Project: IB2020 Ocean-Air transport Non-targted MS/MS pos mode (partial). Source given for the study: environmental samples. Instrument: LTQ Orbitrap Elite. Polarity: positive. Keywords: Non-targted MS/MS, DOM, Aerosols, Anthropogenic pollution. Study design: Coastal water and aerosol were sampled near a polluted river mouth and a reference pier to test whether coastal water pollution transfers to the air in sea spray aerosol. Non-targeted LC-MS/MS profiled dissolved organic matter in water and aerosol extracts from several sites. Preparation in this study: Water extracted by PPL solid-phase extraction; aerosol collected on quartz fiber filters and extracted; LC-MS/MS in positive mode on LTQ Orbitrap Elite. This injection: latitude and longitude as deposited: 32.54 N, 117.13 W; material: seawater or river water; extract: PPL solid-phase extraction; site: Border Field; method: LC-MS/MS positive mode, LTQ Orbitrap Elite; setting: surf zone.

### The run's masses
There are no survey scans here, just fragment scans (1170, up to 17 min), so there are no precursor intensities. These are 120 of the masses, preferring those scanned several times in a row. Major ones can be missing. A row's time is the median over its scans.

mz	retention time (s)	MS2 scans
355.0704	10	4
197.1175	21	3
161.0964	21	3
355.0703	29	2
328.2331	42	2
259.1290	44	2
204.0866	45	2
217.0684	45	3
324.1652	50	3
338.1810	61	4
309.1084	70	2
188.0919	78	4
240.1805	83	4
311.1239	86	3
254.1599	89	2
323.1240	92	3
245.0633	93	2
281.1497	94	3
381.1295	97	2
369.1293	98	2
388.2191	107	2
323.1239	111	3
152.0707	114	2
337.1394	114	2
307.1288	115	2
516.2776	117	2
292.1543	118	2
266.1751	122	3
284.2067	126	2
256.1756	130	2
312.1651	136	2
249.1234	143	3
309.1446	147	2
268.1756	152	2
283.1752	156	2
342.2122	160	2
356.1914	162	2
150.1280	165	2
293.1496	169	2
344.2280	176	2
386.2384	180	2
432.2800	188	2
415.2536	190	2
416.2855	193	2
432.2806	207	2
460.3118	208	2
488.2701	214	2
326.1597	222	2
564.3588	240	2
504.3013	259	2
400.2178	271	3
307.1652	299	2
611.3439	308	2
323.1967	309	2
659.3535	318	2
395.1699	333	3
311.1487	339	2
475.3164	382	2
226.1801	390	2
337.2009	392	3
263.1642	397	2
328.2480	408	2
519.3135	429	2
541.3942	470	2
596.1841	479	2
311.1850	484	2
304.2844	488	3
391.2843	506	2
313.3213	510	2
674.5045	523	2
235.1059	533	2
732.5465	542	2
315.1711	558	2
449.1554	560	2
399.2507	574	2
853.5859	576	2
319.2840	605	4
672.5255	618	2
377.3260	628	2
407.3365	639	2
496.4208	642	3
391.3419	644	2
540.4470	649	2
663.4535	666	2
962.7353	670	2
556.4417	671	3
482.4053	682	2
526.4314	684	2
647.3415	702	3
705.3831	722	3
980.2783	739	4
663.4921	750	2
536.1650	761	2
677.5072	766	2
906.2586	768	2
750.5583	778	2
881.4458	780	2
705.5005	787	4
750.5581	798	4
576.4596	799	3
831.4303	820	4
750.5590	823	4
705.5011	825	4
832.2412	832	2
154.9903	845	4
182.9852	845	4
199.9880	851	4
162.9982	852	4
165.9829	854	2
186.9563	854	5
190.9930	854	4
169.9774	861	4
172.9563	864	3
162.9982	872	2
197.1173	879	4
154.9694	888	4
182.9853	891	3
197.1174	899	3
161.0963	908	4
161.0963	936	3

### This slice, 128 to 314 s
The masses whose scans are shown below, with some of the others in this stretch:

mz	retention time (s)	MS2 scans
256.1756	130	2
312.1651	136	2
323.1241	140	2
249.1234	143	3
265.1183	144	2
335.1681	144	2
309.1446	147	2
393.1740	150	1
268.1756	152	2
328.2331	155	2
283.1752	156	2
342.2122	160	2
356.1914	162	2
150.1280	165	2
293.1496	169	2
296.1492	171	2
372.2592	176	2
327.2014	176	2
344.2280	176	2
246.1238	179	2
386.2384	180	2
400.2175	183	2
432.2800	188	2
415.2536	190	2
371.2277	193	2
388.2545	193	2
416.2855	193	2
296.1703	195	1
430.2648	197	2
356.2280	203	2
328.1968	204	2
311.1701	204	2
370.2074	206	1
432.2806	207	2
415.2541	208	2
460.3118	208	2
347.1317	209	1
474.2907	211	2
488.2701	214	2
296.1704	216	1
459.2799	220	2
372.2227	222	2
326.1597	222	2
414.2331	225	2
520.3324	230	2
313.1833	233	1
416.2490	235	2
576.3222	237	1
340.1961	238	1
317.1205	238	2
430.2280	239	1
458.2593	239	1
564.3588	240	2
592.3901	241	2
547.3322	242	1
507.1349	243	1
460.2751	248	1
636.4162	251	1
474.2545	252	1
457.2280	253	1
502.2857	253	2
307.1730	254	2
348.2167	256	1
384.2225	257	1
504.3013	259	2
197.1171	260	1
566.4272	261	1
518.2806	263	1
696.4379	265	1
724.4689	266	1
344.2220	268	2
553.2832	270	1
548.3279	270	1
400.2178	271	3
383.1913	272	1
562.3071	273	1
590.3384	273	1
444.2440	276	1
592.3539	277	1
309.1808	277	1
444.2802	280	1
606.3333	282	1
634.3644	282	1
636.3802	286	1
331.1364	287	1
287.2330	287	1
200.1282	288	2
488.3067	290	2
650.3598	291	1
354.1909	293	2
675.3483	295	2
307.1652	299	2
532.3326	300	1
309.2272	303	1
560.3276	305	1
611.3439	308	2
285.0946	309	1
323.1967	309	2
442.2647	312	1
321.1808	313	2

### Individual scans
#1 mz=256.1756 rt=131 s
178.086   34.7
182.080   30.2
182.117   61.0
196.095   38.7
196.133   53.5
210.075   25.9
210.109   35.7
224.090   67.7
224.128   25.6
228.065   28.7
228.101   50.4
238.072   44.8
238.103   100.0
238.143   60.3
Ion formula probably C10H26NO6+. This ion alone may not settle the call.

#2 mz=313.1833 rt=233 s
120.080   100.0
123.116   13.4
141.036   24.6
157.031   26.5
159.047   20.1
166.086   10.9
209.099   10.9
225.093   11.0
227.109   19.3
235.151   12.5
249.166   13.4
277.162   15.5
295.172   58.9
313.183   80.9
Mass differences fit H2O to 295.172, 2 H2O to 277.162, CH2O2 + H2O to 249.166. Low-mass fragments fit 123.116 C9H15+.

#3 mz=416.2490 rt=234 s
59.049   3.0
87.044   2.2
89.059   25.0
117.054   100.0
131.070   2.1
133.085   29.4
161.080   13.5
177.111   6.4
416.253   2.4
Likely COC(=O)COCCOCCOCCOCCOCCOCCOCCO (C17H34O10, [M+NH4]+).
Structure candidates for C17H34O10 [M+NH4]+, most likely first: COC(=O)COCCOCCOCCOCCOCCOCCOCCO: 0.70; O=C(O)CCOCCOCCOCCOCCOCCOCCOCCO: 0.04; something else: 0.26
Peak assignments: 177.111: C8H17O4+; 161.080: C7H13O4+; 133.085: C6H13O3+; 117.054: C5H9O3+; 89.059: C4H9O2+

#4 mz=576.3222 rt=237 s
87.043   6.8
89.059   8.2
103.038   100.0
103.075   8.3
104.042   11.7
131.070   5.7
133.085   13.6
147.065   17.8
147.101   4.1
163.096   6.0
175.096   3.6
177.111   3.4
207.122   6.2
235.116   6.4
[M+NH4]+ of C24H46O14; a weak lead is COC(=O)CCOCCOCCOCCOCCOCCOCCOCCOCCOCCOCC(=O)O or something close to it. Likely class: Carboxylic acids and derivatives.
Structure candidates for C24H46O14 [M+NH4]+, most likely first: COC(=O)CCOCCOCCOCCOCCOCCOCCOCCOCCOCCOCC(=O)O: 0.27; O=CCOCCOCCOCCOCCOCCOCCOCCOCCOCCOCCOCC(=O)O: 0.14; CC(=O)OCCOCCOCCOCCOCCOCCOCCOCCOCCOCCOCC(=O)O: 0.14; COC(=O)COCCOCCOCCOCCOCCOCCOCCOCCOCCOCC(=O)OC: 0.04; something else: 0.41
Peak assignments: 235.116: C10H19O6+; 207.122: C9H19O5+; 163.096: C7H15O4+; 147.101: C7H15O3+; 147.065: C6H11O4+; 133.085: C6H13O3+; 131.070: C6H11O3+; 103.075: C5H11O2+; 103.038: C4H7O3+; 89.059: C4H9O2+; 87.043: C4H7O2+

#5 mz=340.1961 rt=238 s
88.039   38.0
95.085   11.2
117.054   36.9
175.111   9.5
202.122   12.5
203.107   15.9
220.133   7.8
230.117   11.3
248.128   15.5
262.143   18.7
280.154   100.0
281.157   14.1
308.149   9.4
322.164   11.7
Ion formula probably C14H30NO8+. This scan alone may not settle the call.

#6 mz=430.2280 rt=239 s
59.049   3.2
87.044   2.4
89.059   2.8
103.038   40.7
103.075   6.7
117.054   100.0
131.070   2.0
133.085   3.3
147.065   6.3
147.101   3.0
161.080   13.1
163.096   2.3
Likely COC(=O)COCCOCCOCCOCCOCCOCCOCC(=O)O (C17H32O11, [M+NH4]+). Likely class: Carboxylic acids and derivatives.
Structure candidates for C17H32O11 [M+NH4]+, most likely first: COC(=O)COCCOCCOCCOCCOCCOCCOCC(=O)O: 0.74; something else: 0.26
Peak assignments: 161.080: C7H13O4+; 147.065: C6H11O4+; 117.054: C5H9O3+; 103.075: C5H11O2+; 103.038: C4H7O3+

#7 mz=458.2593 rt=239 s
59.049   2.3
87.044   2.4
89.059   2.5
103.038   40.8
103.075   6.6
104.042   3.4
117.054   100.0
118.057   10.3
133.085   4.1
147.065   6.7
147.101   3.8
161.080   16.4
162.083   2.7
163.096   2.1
[M+NH4]+ of C19H36O11; a weak lead is COC(=O)CCOCCOCCOCCOCCOCCOCCOCC(=O)OC or something close to it.
Structure candidates, most likely first: COC(=O)CCOCCOCCOCCOCCOCCOCCOCC(=O)OC as [M+NH4]+: 0.34; NOCCOCCOCCOCCOCCOCCOCCOCCOCCC(=O)O as [M+H]+: 0.16; COC(=O)CCOCCOCCOCCOCCOCCOCCOCCC(=O)O as [M+NH4]+: 0.03; something else: 0.47
Peak assignments: 161.080: C7H13O4+; 147.065: C6H11O4+; 133.085: C6H13O3+; 117.054: C5H9O3+; 103.075: C5H11O2+; 103.038: C4H7O3+

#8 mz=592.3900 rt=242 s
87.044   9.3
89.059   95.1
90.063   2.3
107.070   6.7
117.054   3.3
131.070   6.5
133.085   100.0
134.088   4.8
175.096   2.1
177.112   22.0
Ion C26H58NO13+, likely [M+NH4]+ of C26H54O13; structure open. Likely class: Organooxygen compounds.
Structure candidates for C26H54O13 [M+NH4]+, most likely first: CCOCCOCCOCCOCCOCCOCCOCCOCCOCCOCCOCCOCCO: 0.43; OCCOCCOCCOCCOCCOCCCCOCCOCCOCCOCCOCCOCCO: 0.05; something else: 0.52
Peak assignments: 177.112: C8H17O4+; 133.085: C6H13O3+; 131.070: C6H11O3+; 107.070: C4H11O3+; 89.059: C4H9O2+; 87.044: C4H7O2+

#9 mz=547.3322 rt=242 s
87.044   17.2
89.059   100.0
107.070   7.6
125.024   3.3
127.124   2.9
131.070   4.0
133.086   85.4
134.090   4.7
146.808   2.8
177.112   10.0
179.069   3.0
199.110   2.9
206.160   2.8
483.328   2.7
Likely dodecaethylene glycol, OCCOCCOCCOCCOCCOCCOCCOCCOCCOCCOCCOCCO (C24H50O13, [M+H]+).
Structure candidates for C24H50O13 [M+H]+, most likely first: dodecaethylene glycol, OCCOCCOCCOCCOCCOCCOCCOCCOCCOCCOCCOCCO: 0.83; something else: 0.17
Peak assignments: 177.112: C8H17O4+; 133.086: C6H13O3+; 107.070: C4H11O3+; 89.059: C4H9O2+; 87.044: C4H7O2+

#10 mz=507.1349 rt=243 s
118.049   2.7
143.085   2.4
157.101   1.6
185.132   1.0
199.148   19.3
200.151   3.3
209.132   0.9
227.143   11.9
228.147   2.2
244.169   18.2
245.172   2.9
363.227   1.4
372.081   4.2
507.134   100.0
Low-mass fragments fit 157.101 C12H13+, 143.085 C11H11+, 118.049 C4H8NO3+.

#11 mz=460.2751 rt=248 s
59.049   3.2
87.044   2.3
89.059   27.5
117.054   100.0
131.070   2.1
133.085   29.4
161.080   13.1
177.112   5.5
Likely COC(=O)COCCOCCOCCOCCOCCOCCOCCOCCO (C19H38O11, [M+NH4]+).
Structure candidates for C19H38O11 [M+NH4]+, most likely first: COC(=O)COCCOCCOCCOCCOCCOCCOCCOCCO: 0.74; O=C(O)CCOCCOCCOCCOCCOCCOCCOCCOCCO: 0.05; something else: 0.21
Peak assignments: 177.112: C8H17O4+; 161.080: C7H13O4+; 133.085: C6H13O3+; 117.054: C5H9O3+; 89.059: C4H9O2+

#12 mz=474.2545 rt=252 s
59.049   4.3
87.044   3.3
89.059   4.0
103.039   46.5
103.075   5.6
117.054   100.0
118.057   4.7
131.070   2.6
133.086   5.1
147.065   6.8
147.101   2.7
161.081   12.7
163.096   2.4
Likely COC(=O)COCCOCCOCCOCCOCCOCCOCCOCC(=O)O (C19H36O12, [M+NH4]+). Likely class: Carboxylic acids and derivatives.
Structure candidates for C19H36O12 [M+NH4]+, most likely first: COC(=O)COCCOCCOCCOCCOCCOCCOCCOCC(=O)O: 0.72; something else: 0.28
Peak assignments: 161.081: C7H13O4+; 147.065: C6H11O4+; 133.086: C6H13O3+; 117.054: C5H9O3+; 103.075: C5H11O2+; 103.039: C4H7O3+; 89.059: C4H9O2+; 59.049: C3H7O+

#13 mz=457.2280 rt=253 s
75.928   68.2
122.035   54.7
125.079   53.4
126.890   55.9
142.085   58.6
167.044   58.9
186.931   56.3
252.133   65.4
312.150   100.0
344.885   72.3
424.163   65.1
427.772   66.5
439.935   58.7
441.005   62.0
Ion formula probably C19H37O12+. This scan alone may not settle the call.

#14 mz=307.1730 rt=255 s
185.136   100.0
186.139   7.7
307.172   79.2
Ranked ion formulas (unconfirmed): C18H27O2S+ 0.69. Top candidate: [M+H]+ of C18H26O2S.

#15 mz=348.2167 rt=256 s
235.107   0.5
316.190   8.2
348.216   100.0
Ion C20H30NO4+, likely [M+H]+ of C20H29NO4; structure open.
Peak assignments: 348.216: C20H30NO4+ (precursor); 316.190: C19H26NO3+ (CH4O lost)

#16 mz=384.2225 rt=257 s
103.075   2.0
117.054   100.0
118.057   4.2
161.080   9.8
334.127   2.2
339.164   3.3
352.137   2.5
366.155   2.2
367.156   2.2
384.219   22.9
[M+NH4]+ of C16H30O9; best candidate, uncertain: CCOC(=O)CCOCCOCCOCCOCCOCC(=O)OC. Likely class: Carboxylic acids and derivatives.
Structure candidates for C16H30O9 [M+NH4]+, most likely first: CCOC(=O)CCOCCOCCOCCOCCOCC(=O)OC: 0.63; something else: 0.37
Peak assignments: 384.219: C16H34NO9+ (precursor); 161.080: C7H13O4+; 117.054: C5H9O3+

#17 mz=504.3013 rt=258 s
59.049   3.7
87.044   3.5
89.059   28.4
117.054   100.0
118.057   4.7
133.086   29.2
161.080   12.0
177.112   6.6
Likely COC(=O)COCCOCCOCCOCCOCCOCCOCCOCCOCCO (C21H42O12, [M+NH4]+).
Structure candidates for C21H42O12 [M+NH4]+, most likely first: COC(=O)COCCOCCOCCOCCOCCOCCOCCOCCOCCO: 0.79; something else: 0.21
Peak assignments: 177.112: C8H17O4+; 161.080: C7H13O4+; 133.086: C6H13O3+; 117.054: C5H9O3+; 89.059: C4H9O2+

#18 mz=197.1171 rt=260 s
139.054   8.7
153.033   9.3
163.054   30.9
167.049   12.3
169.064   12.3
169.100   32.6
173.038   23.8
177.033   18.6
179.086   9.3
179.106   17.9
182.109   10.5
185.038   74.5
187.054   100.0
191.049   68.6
Ion formula C11H17O3+; adduct and structure open. This scan alone may not settle the call.

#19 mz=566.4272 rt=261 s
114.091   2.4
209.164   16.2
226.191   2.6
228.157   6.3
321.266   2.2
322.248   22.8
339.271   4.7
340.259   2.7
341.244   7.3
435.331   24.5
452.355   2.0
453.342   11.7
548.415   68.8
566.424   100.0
[M+H]+ of C30H55N5O5; best candidate, uncertain: O=C1CCCCCNC(=O)CCCCCNC(=O)CCCCCNC(=O)CCCCCNC(=O)CCCCCN1.
Structure candidates for C30H55N5O5 [M+H]+, most likely first: O=C1CCCCCNC(=O)CCCCCNC(=O)CCCCCNC(=O)CCCCCNC(=O)CCCCCN1: 0.56; something else: 0.44
Peak assignments: 566.424: C30H56N5O5+ (precursor); 548.415: C30H54N5O4+ (H2O lost); 453.342: C24H45N4O4+; 435.331: C24H43N4O3+; 322.248: C18H32N3O2+; 209.164: C12H21N2O+

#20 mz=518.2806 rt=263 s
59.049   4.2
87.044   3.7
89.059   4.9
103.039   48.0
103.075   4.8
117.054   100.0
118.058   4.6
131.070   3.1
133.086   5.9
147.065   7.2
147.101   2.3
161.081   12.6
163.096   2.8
[M+NH4]+ of C21H40O13; best candidate, uncertain: COC(=O)COCCOCCOCCOCCOCCOCCOCCOCCOCC(=O)O. Likely class: Carboxylic acids and derivatives.
Structure candidates for C21H40O13 [M+NH4]+, most likely first: COC(=O)COCCOCCOCCOCCOCCOCCOCCOCCOCC(=O)O: 0.67; something else: 0.33
Peak assignments: 161.081: C7H13O4+; 147.065: C6H11O4+; 133.086: C6H13O3+; 117.054: C5H9O3+; 103.075: C5H11O2+; 103.039: C4H7O3+; 89.059: C4H9O2+; 59.049: C3H7O+

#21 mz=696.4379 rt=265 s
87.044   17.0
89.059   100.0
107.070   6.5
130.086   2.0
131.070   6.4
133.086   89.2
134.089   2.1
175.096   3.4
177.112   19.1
Likely HO-PEG15-OH, OCCOCCOCCOCCOCCOCCOCCOCCOCCOCCOCCOCCOCCOCCOCCO (C30H62O16, [M+NH4]+). Likely class: Organooxygen compounds.
Structure candidates for C30H62O16 [M+NH4]+, most likely first: HO-PEG15-OH, OCCOCCOCCOCCOCCOCCOCCOCCOCCOCCOCCOCCOCCOCCOCCO: 0.89; something else: 0.11
Peak assignments: 177.112: C8H17O4+; 133.086: C6H13O3+; 131.070: C6H11O3+; 107.070: C4H11O3+; 89.059: C4H9O2+; 87.044: C4H7O2+

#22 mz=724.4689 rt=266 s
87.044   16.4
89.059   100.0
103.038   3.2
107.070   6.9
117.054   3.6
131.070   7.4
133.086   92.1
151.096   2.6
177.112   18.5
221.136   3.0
Ion formula probably C32H70NO16+.
Structure candidates for C32H66O16 [M+NH4]+, most likely first: OCCOCCOCCOCCOCCOCCOCCOCCCCOCCOCCOCCOCCOCCOCCOCCO (in silico): 0.11; CCOCCOCCOCCOCCOCCOCCOCCOCCOCCOCCOCCOCCOCCOCCOCCO: 0.04; something else: 0.85
Peak assignments: 177.112: C8H17O4+; 133.086: C6H13O3+; 131.070: C6H11O3+; 107.070: C4H11O3+; 89.059: C4H9O2+; 87.044: C4H7O2+

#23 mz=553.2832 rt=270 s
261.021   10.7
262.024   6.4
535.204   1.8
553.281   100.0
[M+Na]+ of C23H46O13; best candidate, uncertain: COC(=O)COCCOCCOCCOCCOCCOCCOCCOCCOCCOCCO. This ion alone may not settle the call.

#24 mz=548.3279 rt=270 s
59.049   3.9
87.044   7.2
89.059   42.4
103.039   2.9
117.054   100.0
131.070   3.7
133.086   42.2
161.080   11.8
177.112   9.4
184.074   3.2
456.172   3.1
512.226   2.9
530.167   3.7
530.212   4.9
Elutes with scan 23, and together they fit one molecule, C23H46O13, as [M+Na]+ there and [M+NH4]+ here. Likely COC(=O)COCCOCCOCCOCCOCCOCCOCCOCCOCCOCCO (C23H46O13, [M+NH4]+). Likely class: Carboxylic acids and derivatives.
Structure candidates for C23H46O13 [M+NH4]+, most likely first: COC(=O)COCCOCCOCCOCCOCCOCCOCCOCCOCCOCCO: 0.71; O=C(O)CCOCCOCCOCCOCCOCCOCCOCCOCCOCCOCCO: 0.04; something else: 0.25
Peak assignments: 177.112: C8H17O4+; 161.080: C7H13O4+; 133.086: C6H13O3+; 117.054: C5H9O3+; 89.059: C4H9O2+; 87.044: C4H7O2+

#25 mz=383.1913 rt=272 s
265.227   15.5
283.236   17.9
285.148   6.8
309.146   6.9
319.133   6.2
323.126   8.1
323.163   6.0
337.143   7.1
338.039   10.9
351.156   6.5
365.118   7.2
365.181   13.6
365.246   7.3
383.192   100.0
Ion formula probably C16H31O10+. This scan alone may not settle the call.

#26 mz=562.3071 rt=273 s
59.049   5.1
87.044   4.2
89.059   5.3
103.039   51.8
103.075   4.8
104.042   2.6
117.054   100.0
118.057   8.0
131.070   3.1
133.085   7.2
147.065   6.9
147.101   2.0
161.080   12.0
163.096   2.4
[M+NH4]+ of C23H44O14; best candidate, uncertain: COC(=O)COCCOCCOCCOCCOCCOCCOCCOCCOCCOCC(=O)O.
Structure candidates for C23H44O14 [M+NH4]+, most likely first: COC(=O)COCCOCCOCCOCCOCCOCCOCCOCCOCCOCC(=O)O: 0.63; something else: 0.37
Peak assignments: 161.080: C7H13O4+; 147.065: C6H11O4+; 133.085: C6H13O3+; 117.054: C5H9O3+; 103.075: C5H11O2+; 103.039: C4H7O3+; 89.059: C4H9O2+; 87.044: C4H7O2+; 59.049: C3H7O+

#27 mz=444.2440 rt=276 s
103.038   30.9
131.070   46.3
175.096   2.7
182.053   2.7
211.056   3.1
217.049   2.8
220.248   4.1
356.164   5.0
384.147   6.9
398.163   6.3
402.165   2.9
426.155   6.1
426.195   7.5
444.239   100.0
Ranked ion formulas (unconfirmed): C18H38NO11+ 0.11. Low-mass fragments fit 131.070 C6H11O3+, 103.038 C4H7O3+.

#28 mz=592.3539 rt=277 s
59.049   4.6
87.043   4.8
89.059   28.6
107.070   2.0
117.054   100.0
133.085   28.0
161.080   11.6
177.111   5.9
Likely COC(=O)COCCOCCOCCOCCOCCOCCOCCOCCOCCOCCOCCO (C25H50O14, [M+NH4]+). Likely class: Carboxylic acids and derivatives.
Structure candidates for C25H50O14 [M+NH4]+, most likely first: COC(=O)COCCOCCOCCOCCOCCOCCOCCOCCOCCOCCOCCO: 0.74; something else: 0.26
Peak assignments: 177.111: C8H17O4+; 161.080: C7H13O4+; 133.085: C6H13O3+; 117.054: C5H9O3+; 89.059: C4H9O2+; 87.043: C4H7O2+; 59.049: C3H7O+

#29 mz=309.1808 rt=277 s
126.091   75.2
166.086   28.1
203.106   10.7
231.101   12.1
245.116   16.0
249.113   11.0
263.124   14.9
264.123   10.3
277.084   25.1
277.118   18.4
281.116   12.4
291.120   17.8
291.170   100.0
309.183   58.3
Ranked ion formulas (unconfirmed): C16H25N2O4+ 0.91. Top candidate: [M+H]+ of C16H24N2O4. Under C16H25N2O4+: fragment formulas: 291.170 C16H23N2O3+, 245.116 C15H17O3+, 231.101 C14H15O3+, 203.106 C13H15O2+, 166.086 C9H12NO2+, 126.091 C7H12NO+. Mass differences fit H2O to 291.170, C2H7N to 264.123.

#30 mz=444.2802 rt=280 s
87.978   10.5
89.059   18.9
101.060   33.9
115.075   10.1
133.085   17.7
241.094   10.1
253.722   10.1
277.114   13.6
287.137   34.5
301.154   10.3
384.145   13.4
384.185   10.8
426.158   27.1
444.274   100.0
Ion formula C19H42NO10+; adduct and structure open. This scan alone may not settle the call.

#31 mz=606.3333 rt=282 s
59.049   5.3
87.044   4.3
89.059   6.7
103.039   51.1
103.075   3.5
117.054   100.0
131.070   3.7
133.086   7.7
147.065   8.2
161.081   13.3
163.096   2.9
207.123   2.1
Likely COC(=O)COCCOCCOCCOCCOCCOCCOCCOCCOCCOCCOCC(=O)O (C25H48O15, [M+NH4]+).
Structure candidates for C25H48O15 [M+NH4]+, most likely first: COC(=O)COCCOCCOCCOCCOCCOCCOCCOCCOCCOCCOCC(=O)O: 0.71; something else: 0.29
Peak assignments: 161.081: C7H13O4+; 147.065: C6H11O4+; 133.086: C6H13O3+; 117.054: C5H9O3+; 103.039: C4H7O3+; 89.059: C4H9O2+; 87.044: C4H7O2+; 59.049: C3H7O+

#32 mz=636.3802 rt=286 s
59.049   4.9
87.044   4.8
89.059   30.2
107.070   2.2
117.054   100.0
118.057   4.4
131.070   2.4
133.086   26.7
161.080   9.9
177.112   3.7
Likely COC(=O)COCCOCCOCCOCCOCCOCCOCCOCCOCCOCCOCCOCCO (C27H54O15, [M+NH4]+).
Structure candidates for C27H54O15 [M+NH4]+, most likely first: COC(=O)COCCOCCOCCOCCOCCOCCOCCOCCOCCOCCOCCOCCO: 0.74; O=C(O)CCOCCOCCOCCOCCOCCOCCOCCOCCOCCOCCOCCOCCO: 0.06; something else: 0.20
Peak assignments: 161.080: C7H13O4+; 133.086: C6H13O3+; 117.054: C5H9O3+; 89.059: C4H9O2+; 87.044: C4H7O2+; 59.049: C3H7O+

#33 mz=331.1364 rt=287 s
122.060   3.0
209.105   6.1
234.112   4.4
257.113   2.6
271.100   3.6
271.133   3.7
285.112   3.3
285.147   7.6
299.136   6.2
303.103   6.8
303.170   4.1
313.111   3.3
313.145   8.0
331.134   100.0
Likely calcium adduct ion: CaC13H27N2O3S+.

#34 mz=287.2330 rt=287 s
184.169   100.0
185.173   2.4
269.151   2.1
Ion formula probably C15H31N2O3+. Likely class: Carboxylic acids and derivatives.
Structure candidates for C15H30N2O3 [M+H]+, most likely first: carboxymethyl-dimethyl-[3-(octanoylamino)propyl]azanium, CCCCCCCC(=O)NCCC[N+](C)(C)CC(=O)[O-]: 0.49; something else: 0.51
Peak assignments: 184.169: C11H22NO+

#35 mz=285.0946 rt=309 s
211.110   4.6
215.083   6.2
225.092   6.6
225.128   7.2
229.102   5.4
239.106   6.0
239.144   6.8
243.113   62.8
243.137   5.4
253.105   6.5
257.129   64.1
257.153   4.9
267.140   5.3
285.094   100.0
Likely calcium adduct ion: CaC11H21N2O2S+.

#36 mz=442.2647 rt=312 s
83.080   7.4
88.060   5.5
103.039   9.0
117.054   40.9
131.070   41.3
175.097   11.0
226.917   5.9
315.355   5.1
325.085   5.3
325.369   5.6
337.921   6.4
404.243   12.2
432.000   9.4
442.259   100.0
Ranked ion formulas (unconfirmed): C19H40NO10+ 0.10. Low-mass fragments fit 131.070 C6H11O3+, 117.054 C5H9O3+, 103.039 C4H7O3+.

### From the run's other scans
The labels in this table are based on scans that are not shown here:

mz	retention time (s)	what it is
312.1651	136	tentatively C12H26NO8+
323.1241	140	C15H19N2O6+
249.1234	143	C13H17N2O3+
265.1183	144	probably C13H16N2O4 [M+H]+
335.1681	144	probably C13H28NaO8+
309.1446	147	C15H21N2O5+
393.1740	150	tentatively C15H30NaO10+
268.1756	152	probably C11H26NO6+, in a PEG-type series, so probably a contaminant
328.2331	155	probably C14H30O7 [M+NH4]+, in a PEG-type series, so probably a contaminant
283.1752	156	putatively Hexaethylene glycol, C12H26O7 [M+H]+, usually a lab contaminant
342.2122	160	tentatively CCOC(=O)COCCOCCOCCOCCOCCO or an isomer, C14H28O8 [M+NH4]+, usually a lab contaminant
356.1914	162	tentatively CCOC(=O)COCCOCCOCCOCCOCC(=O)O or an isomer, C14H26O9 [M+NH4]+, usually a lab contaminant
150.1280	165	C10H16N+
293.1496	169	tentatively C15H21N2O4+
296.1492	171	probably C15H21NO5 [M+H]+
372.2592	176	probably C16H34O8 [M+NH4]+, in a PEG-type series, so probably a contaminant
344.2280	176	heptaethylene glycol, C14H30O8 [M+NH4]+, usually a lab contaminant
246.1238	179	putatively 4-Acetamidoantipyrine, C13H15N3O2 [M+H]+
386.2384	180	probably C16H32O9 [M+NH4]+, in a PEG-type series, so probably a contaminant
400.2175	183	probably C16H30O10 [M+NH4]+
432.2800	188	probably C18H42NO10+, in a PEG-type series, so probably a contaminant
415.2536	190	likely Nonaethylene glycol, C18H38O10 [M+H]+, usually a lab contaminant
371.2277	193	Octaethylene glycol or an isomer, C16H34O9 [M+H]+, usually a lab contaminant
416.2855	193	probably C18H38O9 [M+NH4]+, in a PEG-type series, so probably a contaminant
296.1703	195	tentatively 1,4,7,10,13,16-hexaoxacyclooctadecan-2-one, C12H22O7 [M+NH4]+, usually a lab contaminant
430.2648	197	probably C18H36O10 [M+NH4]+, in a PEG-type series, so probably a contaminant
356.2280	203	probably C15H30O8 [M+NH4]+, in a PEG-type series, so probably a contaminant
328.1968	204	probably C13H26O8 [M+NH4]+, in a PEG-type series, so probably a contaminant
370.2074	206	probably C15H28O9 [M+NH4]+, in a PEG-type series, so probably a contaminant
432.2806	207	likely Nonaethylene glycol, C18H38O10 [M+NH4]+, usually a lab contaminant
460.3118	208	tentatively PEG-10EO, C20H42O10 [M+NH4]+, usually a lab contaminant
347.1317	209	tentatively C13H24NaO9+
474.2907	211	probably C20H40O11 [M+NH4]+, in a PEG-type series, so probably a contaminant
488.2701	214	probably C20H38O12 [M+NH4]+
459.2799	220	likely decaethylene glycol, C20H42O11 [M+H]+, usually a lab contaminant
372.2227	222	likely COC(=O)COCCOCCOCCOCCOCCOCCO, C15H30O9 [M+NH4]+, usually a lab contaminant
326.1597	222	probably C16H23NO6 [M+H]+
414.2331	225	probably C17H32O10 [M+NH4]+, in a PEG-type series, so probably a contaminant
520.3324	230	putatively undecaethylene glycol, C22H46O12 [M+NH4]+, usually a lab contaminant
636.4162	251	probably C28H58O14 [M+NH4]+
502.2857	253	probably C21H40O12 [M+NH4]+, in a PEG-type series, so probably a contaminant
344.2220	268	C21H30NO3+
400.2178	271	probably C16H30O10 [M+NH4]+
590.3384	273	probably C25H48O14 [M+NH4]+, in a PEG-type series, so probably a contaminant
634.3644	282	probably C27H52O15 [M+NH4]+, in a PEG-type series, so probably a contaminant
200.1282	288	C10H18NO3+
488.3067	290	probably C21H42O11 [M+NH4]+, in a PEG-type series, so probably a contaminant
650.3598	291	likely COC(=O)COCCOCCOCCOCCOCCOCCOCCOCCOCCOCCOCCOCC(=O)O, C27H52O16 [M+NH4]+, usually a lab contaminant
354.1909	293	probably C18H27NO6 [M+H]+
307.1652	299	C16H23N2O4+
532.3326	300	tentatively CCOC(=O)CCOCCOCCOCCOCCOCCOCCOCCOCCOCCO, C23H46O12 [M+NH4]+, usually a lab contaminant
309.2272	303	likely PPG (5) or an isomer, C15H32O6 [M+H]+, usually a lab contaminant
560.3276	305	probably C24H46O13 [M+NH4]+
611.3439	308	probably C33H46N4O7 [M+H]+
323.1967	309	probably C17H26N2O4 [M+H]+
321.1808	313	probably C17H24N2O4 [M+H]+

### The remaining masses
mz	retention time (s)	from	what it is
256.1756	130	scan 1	tentatively C10H26NO6+, in a PEG-type series, so probably a contaminant
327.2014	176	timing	probably [M+H]+ of the molecule that gives 344.2280 (heptaethylene glycol), usually a lab contaminant
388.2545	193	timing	probably [M+NH4]+ of the molecule that gives 371.2277 (Octaethylene glycol or an isomer), usually a lab contaminant
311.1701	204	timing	probably [M+H]+ of the molecule that gives 328.1968 (C13H26O8), in a PEG-type series, so probably a contaminant
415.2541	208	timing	probably [M+H]+ of the molecule that gives 432.2806 (likely Nonaethylene glycol), usually a lab contaminant
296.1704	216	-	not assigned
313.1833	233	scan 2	not assigned
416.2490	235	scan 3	likely COC(=O)COCCOCCOCCOCCOCCOCCOCCO, C17H34O10 [M+NH4]+, usually a lab contaminant
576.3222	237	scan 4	tentatively COC(=O)CCOCCOCCOCCOCCOCCOCCOCCOCCOCCOCC(=O)O or an isomer, C24H46O14 [M+NH4]+, usually a lab contaminant
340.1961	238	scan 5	tentatively C14H30NO8+
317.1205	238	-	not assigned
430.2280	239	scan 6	likely COC(=O)COCCOCCOCCOCCOCCOCCOCC(=O)O, C17H32O11 [M+NH4]+, usually a lab contaminant
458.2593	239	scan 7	tentatively COC(=O)CCOCCOCCOCCOCCOCCOCCOCC(=O)OC or an isomer, C19H36O11 [M+NH4]+, usually a lab contaminant
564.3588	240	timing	probably [M+NH4]+ of the molecule that gives 547.3322 (likely dodecaethylene glycol), usually a lab contaminant
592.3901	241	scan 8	probably C26H54O13 [M+NH4]+
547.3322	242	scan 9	likely dodecaethylene glycol, C24H50O13 [M+H]+, usually a lab contaminant
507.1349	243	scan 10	not assigned
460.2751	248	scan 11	likely COC(=O)COCCOCCOCCOCCOCCOCCOCCOCCO, C19H38O11 [M+NH4]+, usually a lab contaminant
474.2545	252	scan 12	likely COC(=O)COCCOCCOCCOCCOCCOCCOCCOCC(=O)O, C19H36O12 [M+NH4]+, usually a lab contaminant
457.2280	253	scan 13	tentatively C19H37O12+
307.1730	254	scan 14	not assigned
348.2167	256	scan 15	probably C20H29NO4 [M+H]+
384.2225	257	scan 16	tentatively CCOC(=O)CCOCCOCCOCCOCCOCC(=O)OC, C16H30O9 [M+NH4]+, usually a lab contaminant
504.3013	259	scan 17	likely COC(=O)COCCOCCOCCOCCOCCOCCOCCOCCOCCO, C21H42O12 [M+NH4]+, usually a lab contaminant
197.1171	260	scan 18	probably C11H17O3+
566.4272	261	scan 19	tentatively O=C1CCCCCNC(=O)CCCCCNC(=O)CCCCCNC(=O)CCCCCNC(=O)CCCCCN1, C30H55N5O5 [M+H]+, usually a lab contaminant
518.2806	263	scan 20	tentatively COC(=O)COCCOCCOCCOCCOCCOCCOCCOCCOCC(=O)O, C21H40O13 [M+NH4]+, usually a lab contaminant
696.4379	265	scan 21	likely HO-PEG15-OH, C30H62O16 [M+NH4]+, usually a lab contaminant
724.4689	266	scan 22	tentatively C32H70NO16+
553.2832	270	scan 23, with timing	probably [M+Na]+ of the molecule that gives 548.3279 (likely COC(=O)COCCOCCOCCOCCOCCOCCOCCOCCOCCOCCO), usually a lab contaminant
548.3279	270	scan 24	likely COC(=O)COCCOCCOCCOCCOCCOCCOCCOCCOCCOCCO, C23H46O13 [M+NH4]+, usually a lab contaminant
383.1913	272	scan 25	tentatively C16H31O10+
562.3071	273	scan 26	tentatively COC(=O)COCCOCCOCCOCCOCCOCCOCCOCCOCCOCC(=O)O, C23H44O14 [M+NH4]+, usually a lab contaminant
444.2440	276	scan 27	not assigned
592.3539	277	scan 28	likely COC(=O)COCCOCCOCCOCCOCCOCCOCCOCCOCCOCCOCCO, C25H50O14 [M+NH4]+, usually a lab contaminant
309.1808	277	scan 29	not assigned
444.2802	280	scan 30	probably C19H42NO10+, in a PEG-type series, so probably a contaminant
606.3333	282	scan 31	likely COC(=O)COCCOCCOCCOCCOCCOCCOCCOCCOCCOCCOCC(=O)O, C25H48O15 [M+NH4]+, usually a lab contaminant
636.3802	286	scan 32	likely COC(=O)COCCOCCOCCOCCOCCOCCOCCOCCOCCOCCOCCOCCO, C27H54O15 [M+NH4]+, usually a lab contaminant
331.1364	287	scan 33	probably a calcium adduct ion
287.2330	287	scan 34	tentatively C15H31N2O3+
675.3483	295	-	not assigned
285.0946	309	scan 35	probably a calcium adduct ion
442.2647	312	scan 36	not assigned

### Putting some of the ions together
- At 176 s, 2 masses probably come from one molecule, heptaethylene glycol (C14H30O8), usually a lab contaminant: 344.2280 [M+NH4]+ and 327.2014 [M+H]+.
- At 193 s, 2 masses probably come from one molecule, Octaethylene glycol or an isomer (C16H34O9), usually a lab contaminant: 371.2277 [M+H]+ and 388.2545 [M+NH4]+.
- At 204 s, 2 masses probably come from one molecule, C13H26O8, in a PEG-type series, so probably a contaminant: 328.1968 [M+NH4]+ and 311.1701 [M+H]+.
- At 207 s, 2 masses probably come from one molecule, likely Nonaethylene glycol (C18H38O10), usually a lab contaminant: 432.2806 [M+NH4]+ and 415.2541 [M+H]+.
- At 242 s, 2 masses probably come from one molecule, likely dodecaethylene glycol (C24H50O13), usually a lab contaminant: 547.3322 [M+H]+ and 564.3588 [M+NH4]+.
- At 270 s, 2 masses probably come from one molecule, likely COC(=O)COCCOCCOCCOCCOCCOCCOCCOCCOCCOCCO (C23H46O13), usually a lab contaminant: 548.3279 [M+NH4]+ and 553.2832 [M+Na]+.